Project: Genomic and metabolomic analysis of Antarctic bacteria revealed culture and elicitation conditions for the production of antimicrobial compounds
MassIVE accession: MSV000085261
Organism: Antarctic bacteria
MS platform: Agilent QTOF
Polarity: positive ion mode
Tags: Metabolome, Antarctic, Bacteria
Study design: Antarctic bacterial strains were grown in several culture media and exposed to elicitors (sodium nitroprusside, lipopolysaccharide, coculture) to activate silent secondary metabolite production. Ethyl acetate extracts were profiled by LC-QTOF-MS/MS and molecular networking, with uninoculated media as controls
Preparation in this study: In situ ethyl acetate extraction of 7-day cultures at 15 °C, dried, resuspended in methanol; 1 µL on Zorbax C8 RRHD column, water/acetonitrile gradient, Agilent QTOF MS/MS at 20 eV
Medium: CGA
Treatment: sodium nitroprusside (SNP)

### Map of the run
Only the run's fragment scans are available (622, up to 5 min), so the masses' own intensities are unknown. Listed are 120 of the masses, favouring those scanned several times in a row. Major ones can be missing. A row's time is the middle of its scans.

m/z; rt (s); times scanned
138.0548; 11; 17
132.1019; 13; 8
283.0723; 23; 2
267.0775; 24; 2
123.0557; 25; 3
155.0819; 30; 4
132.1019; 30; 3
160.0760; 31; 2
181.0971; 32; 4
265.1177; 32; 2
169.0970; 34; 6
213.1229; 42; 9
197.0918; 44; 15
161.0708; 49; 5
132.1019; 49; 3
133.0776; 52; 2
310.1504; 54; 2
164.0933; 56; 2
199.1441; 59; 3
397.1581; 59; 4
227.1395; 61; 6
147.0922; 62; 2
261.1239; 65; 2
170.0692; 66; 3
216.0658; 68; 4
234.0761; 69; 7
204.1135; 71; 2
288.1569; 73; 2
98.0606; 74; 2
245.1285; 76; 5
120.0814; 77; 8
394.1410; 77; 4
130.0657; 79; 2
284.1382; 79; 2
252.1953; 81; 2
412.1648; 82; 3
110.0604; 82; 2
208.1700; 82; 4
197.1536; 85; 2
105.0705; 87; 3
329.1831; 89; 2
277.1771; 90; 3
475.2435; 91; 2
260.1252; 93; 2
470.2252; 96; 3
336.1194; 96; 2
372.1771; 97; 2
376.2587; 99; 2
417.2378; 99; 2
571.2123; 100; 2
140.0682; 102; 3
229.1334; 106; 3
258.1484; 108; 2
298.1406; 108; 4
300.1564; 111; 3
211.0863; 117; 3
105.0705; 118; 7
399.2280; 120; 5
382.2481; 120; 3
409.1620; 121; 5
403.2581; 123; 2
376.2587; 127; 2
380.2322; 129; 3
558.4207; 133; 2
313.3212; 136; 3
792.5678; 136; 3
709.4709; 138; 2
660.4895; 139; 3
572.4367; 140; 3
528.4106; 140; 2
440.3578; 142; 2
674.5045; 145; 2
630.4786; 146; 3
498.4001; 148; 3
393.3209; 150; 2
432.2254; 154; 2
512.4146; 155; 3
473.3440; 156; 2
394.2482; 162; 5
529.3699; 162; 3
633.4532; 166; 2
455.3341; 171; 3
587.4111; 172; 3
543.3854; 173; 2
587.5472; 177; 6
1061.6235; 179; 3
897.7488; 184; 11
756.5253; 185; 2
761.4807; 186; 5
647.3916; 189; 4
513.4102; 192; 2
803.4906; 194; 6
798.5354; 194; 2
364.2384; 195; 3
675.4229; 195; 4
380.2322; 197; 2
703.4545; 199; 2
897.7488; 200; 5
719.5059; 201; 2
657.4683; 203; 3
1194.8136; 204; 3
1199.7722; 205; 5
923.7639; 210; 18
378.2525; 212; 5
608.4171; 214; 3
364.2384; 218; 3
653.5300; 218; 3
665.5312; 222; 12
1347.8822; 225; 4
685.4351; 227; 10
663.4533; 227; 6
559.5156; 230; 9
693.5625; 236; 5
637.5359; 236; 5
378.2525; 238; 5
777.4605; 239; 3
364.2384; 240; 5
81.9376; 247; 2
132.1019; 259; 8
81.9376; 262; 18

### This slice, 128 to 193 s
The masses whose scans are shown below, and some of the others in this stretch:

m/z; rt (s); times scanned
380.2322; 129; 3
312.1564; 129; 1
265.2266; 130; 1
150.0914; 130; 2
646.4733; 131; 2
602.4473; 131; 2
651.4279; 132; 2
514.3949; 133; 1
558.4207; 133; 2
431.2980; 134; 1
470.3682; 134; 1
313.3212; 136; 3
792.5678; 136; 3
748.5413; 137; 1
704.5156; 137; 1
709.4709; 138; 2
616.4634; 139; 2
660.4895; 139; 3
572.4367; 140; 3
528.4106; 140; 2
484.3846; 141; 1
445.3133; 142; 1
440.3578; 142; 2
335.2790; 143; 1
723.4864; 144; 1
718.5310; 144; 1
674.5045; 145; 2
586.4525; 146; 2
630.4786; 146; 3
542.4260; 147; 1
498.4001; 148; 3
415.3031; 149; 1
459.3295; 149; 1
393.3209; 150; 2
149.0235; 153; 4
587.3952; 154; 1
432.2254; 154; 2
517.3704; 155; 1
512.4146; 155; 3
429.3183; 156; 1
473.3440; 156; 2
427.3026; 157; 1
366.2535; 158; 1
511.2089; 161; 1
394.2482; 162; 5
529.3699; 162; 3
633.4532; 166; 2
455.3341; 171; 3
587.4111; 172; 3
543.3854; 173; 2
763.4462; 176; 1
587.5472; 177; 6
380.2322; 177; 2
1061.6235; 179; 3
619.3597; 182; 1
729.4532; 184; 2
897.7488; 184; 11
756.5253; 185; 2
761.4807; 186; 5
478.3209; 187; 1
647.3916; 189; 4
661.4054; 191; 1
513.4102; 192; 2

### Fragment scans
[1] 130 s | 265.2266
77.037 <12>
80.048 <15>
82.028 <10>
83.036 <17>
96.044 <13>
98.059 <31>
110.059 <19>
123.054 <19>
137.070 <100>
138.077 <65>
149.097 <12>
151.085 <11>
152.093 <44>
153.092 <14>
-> Ranked ion formulas (unconfirmed): C16H29N2O+, score 0.57. Top candidate: [M+H]+ of C16H28N2O. Under C16H29N2O+: assigned product ions: 151.085 C8H11N2O+, 137.070 C7H9N2O+, 123.054 C6H7N2O+, 110.059 C6H8NO+, 98.059 C5H8NO+, 96.044 C5H6NO+, 82.028 C4H4NO+, 80.048 C5H6N+, 77.037 C6H5+.

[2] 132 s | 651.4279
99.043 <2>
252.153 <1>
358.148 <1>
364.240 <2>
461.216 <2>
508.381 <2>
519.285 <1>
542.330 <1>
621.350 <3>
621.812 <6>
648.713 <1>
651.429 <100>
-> The ion is C31H64NaO12+. This ion alone may not settle the call.

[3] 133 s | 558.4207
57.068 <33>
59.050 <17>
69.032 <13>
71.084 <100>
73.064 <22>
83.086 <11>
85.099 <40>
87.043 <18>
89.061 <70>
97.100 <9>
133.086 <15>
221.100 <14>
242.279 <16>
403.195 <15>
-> C27H60NO10+; most likely C27H56O10 as [M+NH4]+. No structure assigned.
Ranked candidates for C27H56O10 [M+NH4]+: CCCCCCCCCOCCOCCOCCOCCOCCOCCOCCOCCOCCO 0.48; CCCCCCCCCC(O)COCCOCCOCCOCCOCCOCCOCCOCCO 0.04; not listed 0.48
Assigned peaks: 221.100 C9H17O6+; 133.086 C6H13O3+; 97.100 C7H13+; 89.061 C4H9O2+; 87.043 C4H7O2+; 85.099 C6H13+; 83.086 C6H11+; 73.064 C4H9O+; 71.084 C5H11+; 69.032 C4H5O+; 59.050 C3H7O+; 57.068 C4H9+

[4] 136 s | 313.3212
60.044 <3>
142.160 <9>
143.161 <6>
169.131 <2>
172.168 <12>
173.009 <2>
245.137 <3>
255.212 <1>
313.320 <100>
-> Best ion formula, uncertain: C19H41N2O+.
Assigned peaks: 313.320 C19H41N2O+ (precursor); 172.168 C10H22NO+; 142.160 C9H20N+; 60.044 C2H6NO+

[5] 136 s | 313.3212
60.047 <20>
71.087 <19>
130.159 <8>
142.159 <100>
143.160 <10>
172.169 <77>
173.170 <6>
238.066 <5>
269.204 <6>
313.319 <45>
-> C19H41N2O+; most likely C19H40N2O as [M+H]+. No structure assigned. Likely class: Carboxylic acids and derivatives.
Ranked candidates for C19H40N2O [M+H]+: CCCCCCCCNCCC(=O)NCCCCCCCC (in silico) 0.16; not listed 0.84
Assigned peaks: 313.319 C19H41N2O+ (precursor); 172.169 C10H22NO+; 142.159 C9H20N+; 130.159 C8H20N+; 71.087 C5H11+

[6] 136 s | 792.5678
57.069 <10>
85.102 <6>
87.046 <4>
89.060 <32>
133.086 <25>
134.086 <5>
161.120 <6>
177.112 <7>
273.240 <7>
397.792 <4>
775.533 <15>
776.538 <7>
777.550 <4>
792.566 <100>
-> The ion is C38H82NO15+. Likely class: Organooxygen compounds.
Assigned peaks: 792.566 C38H82NO15+ (precursor); 775.533 C38H79O15+ (NH3 lost); 273.240 C16H33O3+; 177.112 C8H17O4+; 133.086 C6H13O3+; 89.060 C4H9O2+; 85.102 C6H13+; 57.069 C4H9+

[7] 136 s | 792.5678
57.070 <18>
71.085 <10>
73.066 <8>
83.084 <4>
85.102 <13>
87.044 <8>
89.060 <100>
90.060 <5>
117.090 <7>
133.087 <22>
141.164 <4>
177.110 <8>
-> [M+NH4]+ of C38H78O15; a weak lead is CCCCCCCCCCOCCOCCOCCOCCOCCOCCOCCOCCOCCOCCOCCOCCOCCOCCO or something close to it. Likely class: Organooxygen compounds.
Assigned peaks: 177.110 C8H17O4+; 141.164 C10H21+; 133.087 C6H13O3+; 117.090 C6H13O2+; 89.060 C4H9O2+; 87.044 C4H7O2+; 85.102 C6H13+; 83.084 C6H11+; 73.066 C4H9O+; 71.085 C5H11+; 57.070 C4H9+

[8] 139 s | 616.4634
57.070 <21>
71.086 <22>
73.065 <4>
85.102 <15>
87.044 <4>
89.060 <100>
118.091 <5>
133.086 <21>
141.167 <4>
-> C30H66NO11+; most likely C30H62O11 as [M+NH4]+. No structure assigned. Likely class: Organooxygen compounds.
Ranked candidates for C30H62O11 [M+NH4]+: CCCCCCCCCCOCCOCCOCCOCCOCCOCCOCCOCCOCCOCCO 0.46; not listed 0.54
Assigned peaks: 133.086 C6H13O3+; 89.060 C4H9O2+; 87.044 C4H7O2+; 85.102 C6H13+; 73.065 C4H9O+; 71.086 C5H11+; 57.070 C4H9+

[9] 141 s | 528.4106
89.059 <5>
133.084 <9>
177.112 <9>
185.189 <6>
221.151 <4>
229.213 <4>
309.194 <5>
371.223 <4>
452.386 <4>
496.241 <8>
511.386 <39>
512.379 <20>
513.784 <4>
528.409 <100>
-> The ion is C26H58NO9+. Likely class: Organooxygen compounds.
Assigned peaks: 528.409 C26H58NO9+ (precursor); 512.379 C25H54NO9+ (CH4 lost); 511.386 C26H55O9+ (NH3 lost); 371.223 C16H35O9+; 229.213 C14H29O2+; 221.151 C14H21O2+; 185.189 C12H25O+; 177.112 C8H17O4+; 133.084 C6H13O3+; 89.059 C4H9O2+

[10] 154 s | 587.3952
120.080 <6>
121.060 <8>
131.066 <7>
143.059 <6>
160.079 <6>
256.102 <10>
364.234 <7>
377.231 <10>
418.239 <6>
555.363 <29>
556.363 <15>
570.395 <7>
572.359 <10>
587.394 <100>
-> Unknown.

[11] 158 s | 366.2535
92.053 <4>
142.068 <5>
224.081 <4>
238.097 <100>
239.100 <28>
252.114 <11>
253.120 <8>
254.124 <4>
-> Best ion formula, uncertain: C23H32N3O+. Likely class: Pyrroles.
Ranked candidates for C23H31N3O [M+H]+: CCCCCCCCCc1c[nH]c(C=C2N=C(c3ccc[nH]3)C=C2OC)c1 0.10; not listed 0.90
Assigned peaks: 252.114 C15H14N3O+; 238.097 C14H12N3O+; 224.081 C13H10N3O+

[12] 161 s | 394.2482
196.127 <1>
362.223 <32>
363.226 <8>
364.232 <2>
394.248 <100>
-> Best ion formula, uncertain: C24H32N3O2+.
Assigned peaks: 394.248 C24H32N3O2+ (precursor); 362.223 C23H28N3O+ (CH4O lost)

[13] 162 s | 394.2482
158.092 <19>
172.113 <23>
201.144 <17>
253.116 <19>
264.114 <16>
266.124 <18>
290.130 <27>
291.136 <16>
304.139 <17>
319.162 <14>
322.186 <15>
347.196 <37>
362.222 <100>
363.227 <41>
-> Precursor loses CH4O to 362.222.

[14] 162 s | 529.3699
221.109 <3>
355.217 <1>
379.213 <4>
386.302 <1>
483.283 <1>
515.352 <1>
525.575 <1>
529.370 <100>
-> Best ion formula, uncertain: C29H53O8+. This ion alone may not settle the call.

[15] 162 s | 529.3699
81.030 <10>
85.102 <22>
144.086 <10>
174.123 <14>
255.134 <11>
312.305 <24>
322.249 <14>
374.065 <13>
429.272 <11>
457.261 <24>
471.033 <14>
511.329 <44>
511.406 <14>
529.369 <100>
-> Best ion formula, uncertain: C29H53O8+. This ion alone may not settle the call.

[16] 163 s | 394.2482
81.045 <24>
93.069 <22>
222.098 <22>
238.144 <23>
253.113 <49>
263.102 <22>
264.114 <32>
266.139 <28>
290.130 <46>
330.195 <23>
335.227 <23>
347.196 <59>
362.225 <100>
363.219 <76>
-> Precursor loses CH4O to 362.225. Ranked ion formulas (unconfirmed): C24H32N3O2+, score 0.50. Top candidate: [M+H]+ of C24H31N3O2. Under C24H32N3O2+: assigned product ions: 362.225 C23H28N3O+, 330.195 C22H24N3+, 264.114 C16H14N3O+, 93.069 C7H9+, 81.045 C4H5N2+.

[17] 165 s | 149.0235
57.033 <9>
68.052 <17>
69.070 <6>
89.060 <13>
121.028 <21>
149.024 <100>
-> Best ion formula, uncertain: C8H5O3+.

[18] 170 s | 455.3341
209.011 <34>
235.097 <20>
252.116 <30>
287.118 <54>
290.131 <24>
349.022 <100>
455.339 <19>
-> Best ion formula, uncertain: C24H48NaO6+. This scan alone may not settle the call. Some main peaks are unassigned, so the spectrum may be mixed.

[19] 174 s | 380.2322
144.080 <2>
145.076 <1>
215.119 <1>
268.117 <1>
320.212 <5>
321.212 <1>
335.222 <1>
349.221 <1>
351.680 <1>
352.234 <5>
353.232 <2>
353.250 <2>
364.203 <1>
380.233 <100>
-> C23H30N3O2+; most likely C23H29N3O2 as [M+H]+. No structure assigned. This scan alone may not settle the call.
Assigned peaks: 380.233 C23H30N3O2+ (precursor); 364.203 C22H26N3O2+ (CH4 lost); 352.234 C22H30N3O+ (CO lost); 320.212 C21H26N3+ (C2H4O2 lost); 145.076 C9H9N2+; 144.080 C10H10N+

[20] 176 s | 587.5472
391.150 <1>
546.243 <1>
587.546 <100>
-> Best ion formula, uncertain: C36H72N2NaO2+. This ion alone may not settle the call.

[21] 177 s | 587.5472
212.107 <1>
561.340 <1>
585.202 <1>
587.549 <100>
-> Best ion formula, uncertain: C36H72N2NaO2+. This ion alone may not settle the call.

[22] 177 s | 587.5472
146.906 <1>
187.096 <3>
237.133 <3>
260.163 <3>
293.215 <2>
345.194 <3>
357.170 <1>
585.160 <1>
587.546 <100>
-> Best ion formula, uncertain: C36H72N2NaO2+. This ion alone may not settle the call.

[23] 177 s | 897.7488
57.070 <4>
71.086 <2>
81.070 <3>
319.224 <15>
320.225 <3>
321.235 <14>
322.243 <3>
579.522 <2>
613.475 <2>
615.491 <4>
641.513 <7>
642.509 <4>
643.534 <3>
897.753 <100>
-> Best ion formula, uncertain: C55H102NaO7+. The call may need more than this one scan.
Assigned peaks: 897.753 C55H102NaO7+ (precursor); 643.534 C41H71O5+; 641.513 C39H70NaO5+; 613.475 C37H66NaO5+; 81.070 C6H9+; 71.086 C5H11+; 57.070 C4H9+

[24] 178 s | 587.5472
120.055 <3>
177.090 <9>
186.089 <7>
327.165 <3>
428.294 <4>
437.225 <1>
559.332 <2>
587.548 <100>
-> Best ion formula, uncertain: C36H72N2NaO2+. This ion alone may not settle the call.

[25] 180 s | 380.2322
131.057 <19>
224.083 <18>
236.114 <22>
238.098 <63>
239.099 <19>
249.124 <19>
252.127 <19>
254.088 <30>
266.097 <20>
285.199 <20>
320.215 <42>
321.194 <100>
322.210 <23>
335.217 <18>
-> Best ion formula, uncertain: C23H30N3O2+. This scan alone may not settle the call.

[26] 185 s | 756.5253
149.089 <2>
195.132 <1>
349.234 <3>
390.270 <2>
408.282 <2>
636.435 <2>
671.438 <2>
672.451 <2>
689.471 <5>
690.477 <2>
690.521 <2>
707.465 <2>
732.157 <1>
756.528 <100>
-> Best ion formula, uncertain: C41H74NO11+. This scan alone may not settle the call.
Assigned peaks: 756.528 C41H74NO11+ (precursor); 707.465 C40H67O10+; 672.451 C39H62NO8+; 671.438 C36H63O11+ (C5H11N lost); 349.234 C21H33O4+

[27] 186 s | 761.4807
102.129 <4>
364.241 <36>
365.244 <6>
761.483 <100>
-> Best ion formula, uncertain: C41H70NaO11+. This ion alone may not settle the call.

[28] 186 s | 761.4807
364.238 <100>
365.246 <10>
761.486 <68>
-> Best ion formula, uncertain: C41H70NaO11+. This ion alone may not settle the call.

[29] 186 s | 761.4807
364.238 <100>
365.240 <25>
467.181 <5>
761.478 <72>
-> Best ion formula, uncertain: C41H70NaO11+. This ion alone may not settle the call.

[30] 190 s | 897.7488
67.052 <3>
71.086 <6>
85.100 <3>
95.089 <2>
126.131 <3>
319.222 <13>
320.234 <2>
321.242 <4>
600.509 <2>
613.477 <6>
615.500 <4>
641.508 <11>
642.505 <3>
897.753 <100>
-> Best ion formula, uncertain: C55H102NaO7+. The call may need more than this one scan.
Assigned peaks: 897.753 C55H102NaO7+ (precursor); 641.508 C39H70NaO5+; 613.477 C37H66NaO5+; 319.222 C18H32NaO3+; 85.100 C6H13+; 71.086 C5H11+

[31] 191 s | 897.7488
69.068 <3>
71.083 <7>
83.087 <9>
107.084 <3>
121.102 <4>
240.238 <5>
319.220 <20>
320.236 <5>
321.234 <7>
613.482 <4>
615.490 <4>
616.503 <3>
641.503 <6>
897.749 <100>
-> Fragments with one fitting formula: 121.102 C9H13+, 69.068 C5H9+.

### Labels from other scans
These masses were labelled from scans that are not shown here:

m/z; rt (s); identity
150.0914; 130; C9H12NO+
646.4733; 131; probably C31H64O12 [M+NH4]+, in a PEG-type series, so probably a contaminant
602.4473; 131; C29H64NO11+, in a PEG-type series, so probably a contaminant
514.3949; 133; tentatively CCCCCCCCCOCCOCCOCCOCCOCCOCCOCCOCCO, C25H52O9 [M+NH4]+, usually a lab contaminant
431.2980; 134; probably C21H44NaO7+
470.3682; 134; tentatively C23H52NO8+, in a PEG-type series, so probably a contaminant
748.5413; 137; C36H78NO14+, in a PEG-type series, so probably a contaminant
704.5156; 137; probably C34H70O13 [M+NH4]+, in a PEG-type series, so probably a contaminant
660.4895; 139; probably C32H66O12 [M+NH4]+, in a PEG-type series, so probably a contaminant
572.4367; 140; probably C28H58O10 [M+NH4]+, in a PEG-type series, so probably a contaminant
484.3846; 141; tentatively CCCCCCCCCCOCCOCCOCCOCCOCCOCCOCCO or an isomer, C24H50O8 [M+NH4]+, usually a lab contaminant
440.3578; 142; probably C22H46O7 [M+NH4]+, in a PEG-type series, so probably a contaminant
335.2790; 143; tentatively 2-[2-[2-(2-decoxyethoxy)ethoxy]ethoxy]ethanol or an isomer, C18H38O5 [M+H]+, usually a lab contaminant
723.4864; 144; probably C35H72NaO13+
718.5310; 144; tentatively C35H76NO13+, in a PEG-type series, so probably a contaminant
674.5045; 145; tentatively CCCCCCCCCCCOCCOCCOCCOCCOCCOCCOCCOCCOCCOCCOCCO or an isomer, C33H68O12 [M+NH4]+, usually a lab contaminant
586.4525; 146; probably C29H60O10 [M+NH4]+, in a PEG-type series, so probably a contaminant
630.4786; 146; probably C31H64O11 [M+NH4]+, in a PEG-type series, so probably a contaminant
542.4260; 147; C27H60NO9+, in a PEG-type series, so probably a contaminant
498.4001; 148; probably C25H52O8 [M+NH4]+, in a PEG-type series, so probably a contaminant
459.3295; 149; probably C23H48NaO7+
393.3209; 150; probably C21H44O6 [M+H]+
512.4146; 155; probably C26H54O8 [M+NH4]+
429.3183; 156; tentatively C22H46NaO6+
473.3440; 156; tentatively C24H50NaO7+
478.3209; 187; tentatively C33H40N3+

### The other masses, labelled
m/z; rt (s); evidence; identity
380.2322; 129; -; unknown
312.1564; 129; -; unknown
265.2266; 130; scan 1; unknown
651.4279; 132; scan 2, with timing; probably [M+Na]+ of the molecule that gives 646.4733 (C31H64O12), in a PEG-type series, so probably a contaminant
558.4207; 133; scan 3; probably C27H56O10 [M+NH4]+, in a PEG-type series, so probably a contaminant
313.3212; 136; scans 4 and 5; probably C19H40N2O [M+H]+
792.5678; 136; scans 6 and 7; tentatively CCCCCCCCCCOCCOCCOCCOCCOCCOCCOCCOCCOCCOCCOCCOCCOCCOCCO or an isomer, C38H78O15 [M+NH4]+, usually a lab contaminant
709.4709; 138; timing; probably [M+Na]+ of the molecule that gives 704.5156 (C34H70O13), in a PEG-type series, so probably a contaminant
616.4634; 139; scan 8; probably C30H62O11 [M+NH4]+, in a PEG-type series, so probably a contaminant
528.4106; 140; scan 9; C26H58NO9+, in a PEG-type series, so probably a contaminant
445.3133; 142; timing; probably [M+Na]+ of the molecule that gives 440.3578 (C22H46O7), in a PEG-type series, so probably a contaminant
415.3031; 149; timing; probably [M+Na]+ of the molecule that gives 393.3209 (C21H44O6)
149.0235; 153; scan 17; tentatively C8H5O3+
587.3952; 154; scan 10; unknown
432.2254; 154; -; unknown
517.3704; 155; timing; probably [M+Na]+ of the molecule that gives 512.4146 (C26H54O8)
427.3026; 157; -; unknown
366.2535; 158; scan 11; tentatively C23H32N3O+
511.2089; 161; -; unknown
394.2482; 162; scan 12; tentatively C24H32N3O2+
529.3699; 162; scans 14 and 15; tentatively C29H53O8+
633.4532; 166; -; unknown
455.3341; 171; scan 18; tentatively C24H48NaO6+ (the spectrum may be mixed)
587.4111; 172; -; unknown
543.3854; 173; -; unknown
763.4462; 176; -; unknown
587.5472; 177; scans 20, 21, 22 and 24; tentatively C36H72N2NaO2+
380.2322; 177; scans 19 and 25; probably C23H29N3O2 [M+H]+
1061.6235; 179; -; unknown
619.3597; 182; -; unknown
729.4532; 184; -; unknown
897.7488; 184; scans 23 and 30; tentatively C55H102NaO7+
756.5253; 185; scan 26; tentatively C41H74NO11+
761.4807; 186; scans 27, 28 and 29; tentatively C41H70NaO11+
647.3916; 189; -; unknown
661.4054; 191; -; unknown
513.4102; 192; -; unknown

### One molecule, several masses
- At 131 s, 2 masses probably come from one molecule, C31H64O12, in a PEG-type series, so probably a contaminant: 646.4733 [M+NH4]+ and 651.4279 [M+Na]+.
- At 137 s, 2 masses probably come from one molecule, C34H70O13, in a PEG-type series, so probably a contaminant: 704.5156 [M+NH4]+ and 709.4709 [M+Na]+.
- At 142 s, 2 masses probably come from one molecule, C22H46O7, in a PEG-type series, so probably a contaminant: 440.3578 [M+NH4]+ and 445.3133 [M+Na]+.
- At 150 s, 2 masses probably come from one molecule, C21H44O6: 393.3209 [M+H]+ and 415.3031 [M+Na]+.
- At 155 s, 2 masses probably come from one molecule, C26H54O8: 512.4146 [M+NH4]+ and 517.3704 [M+Na]+.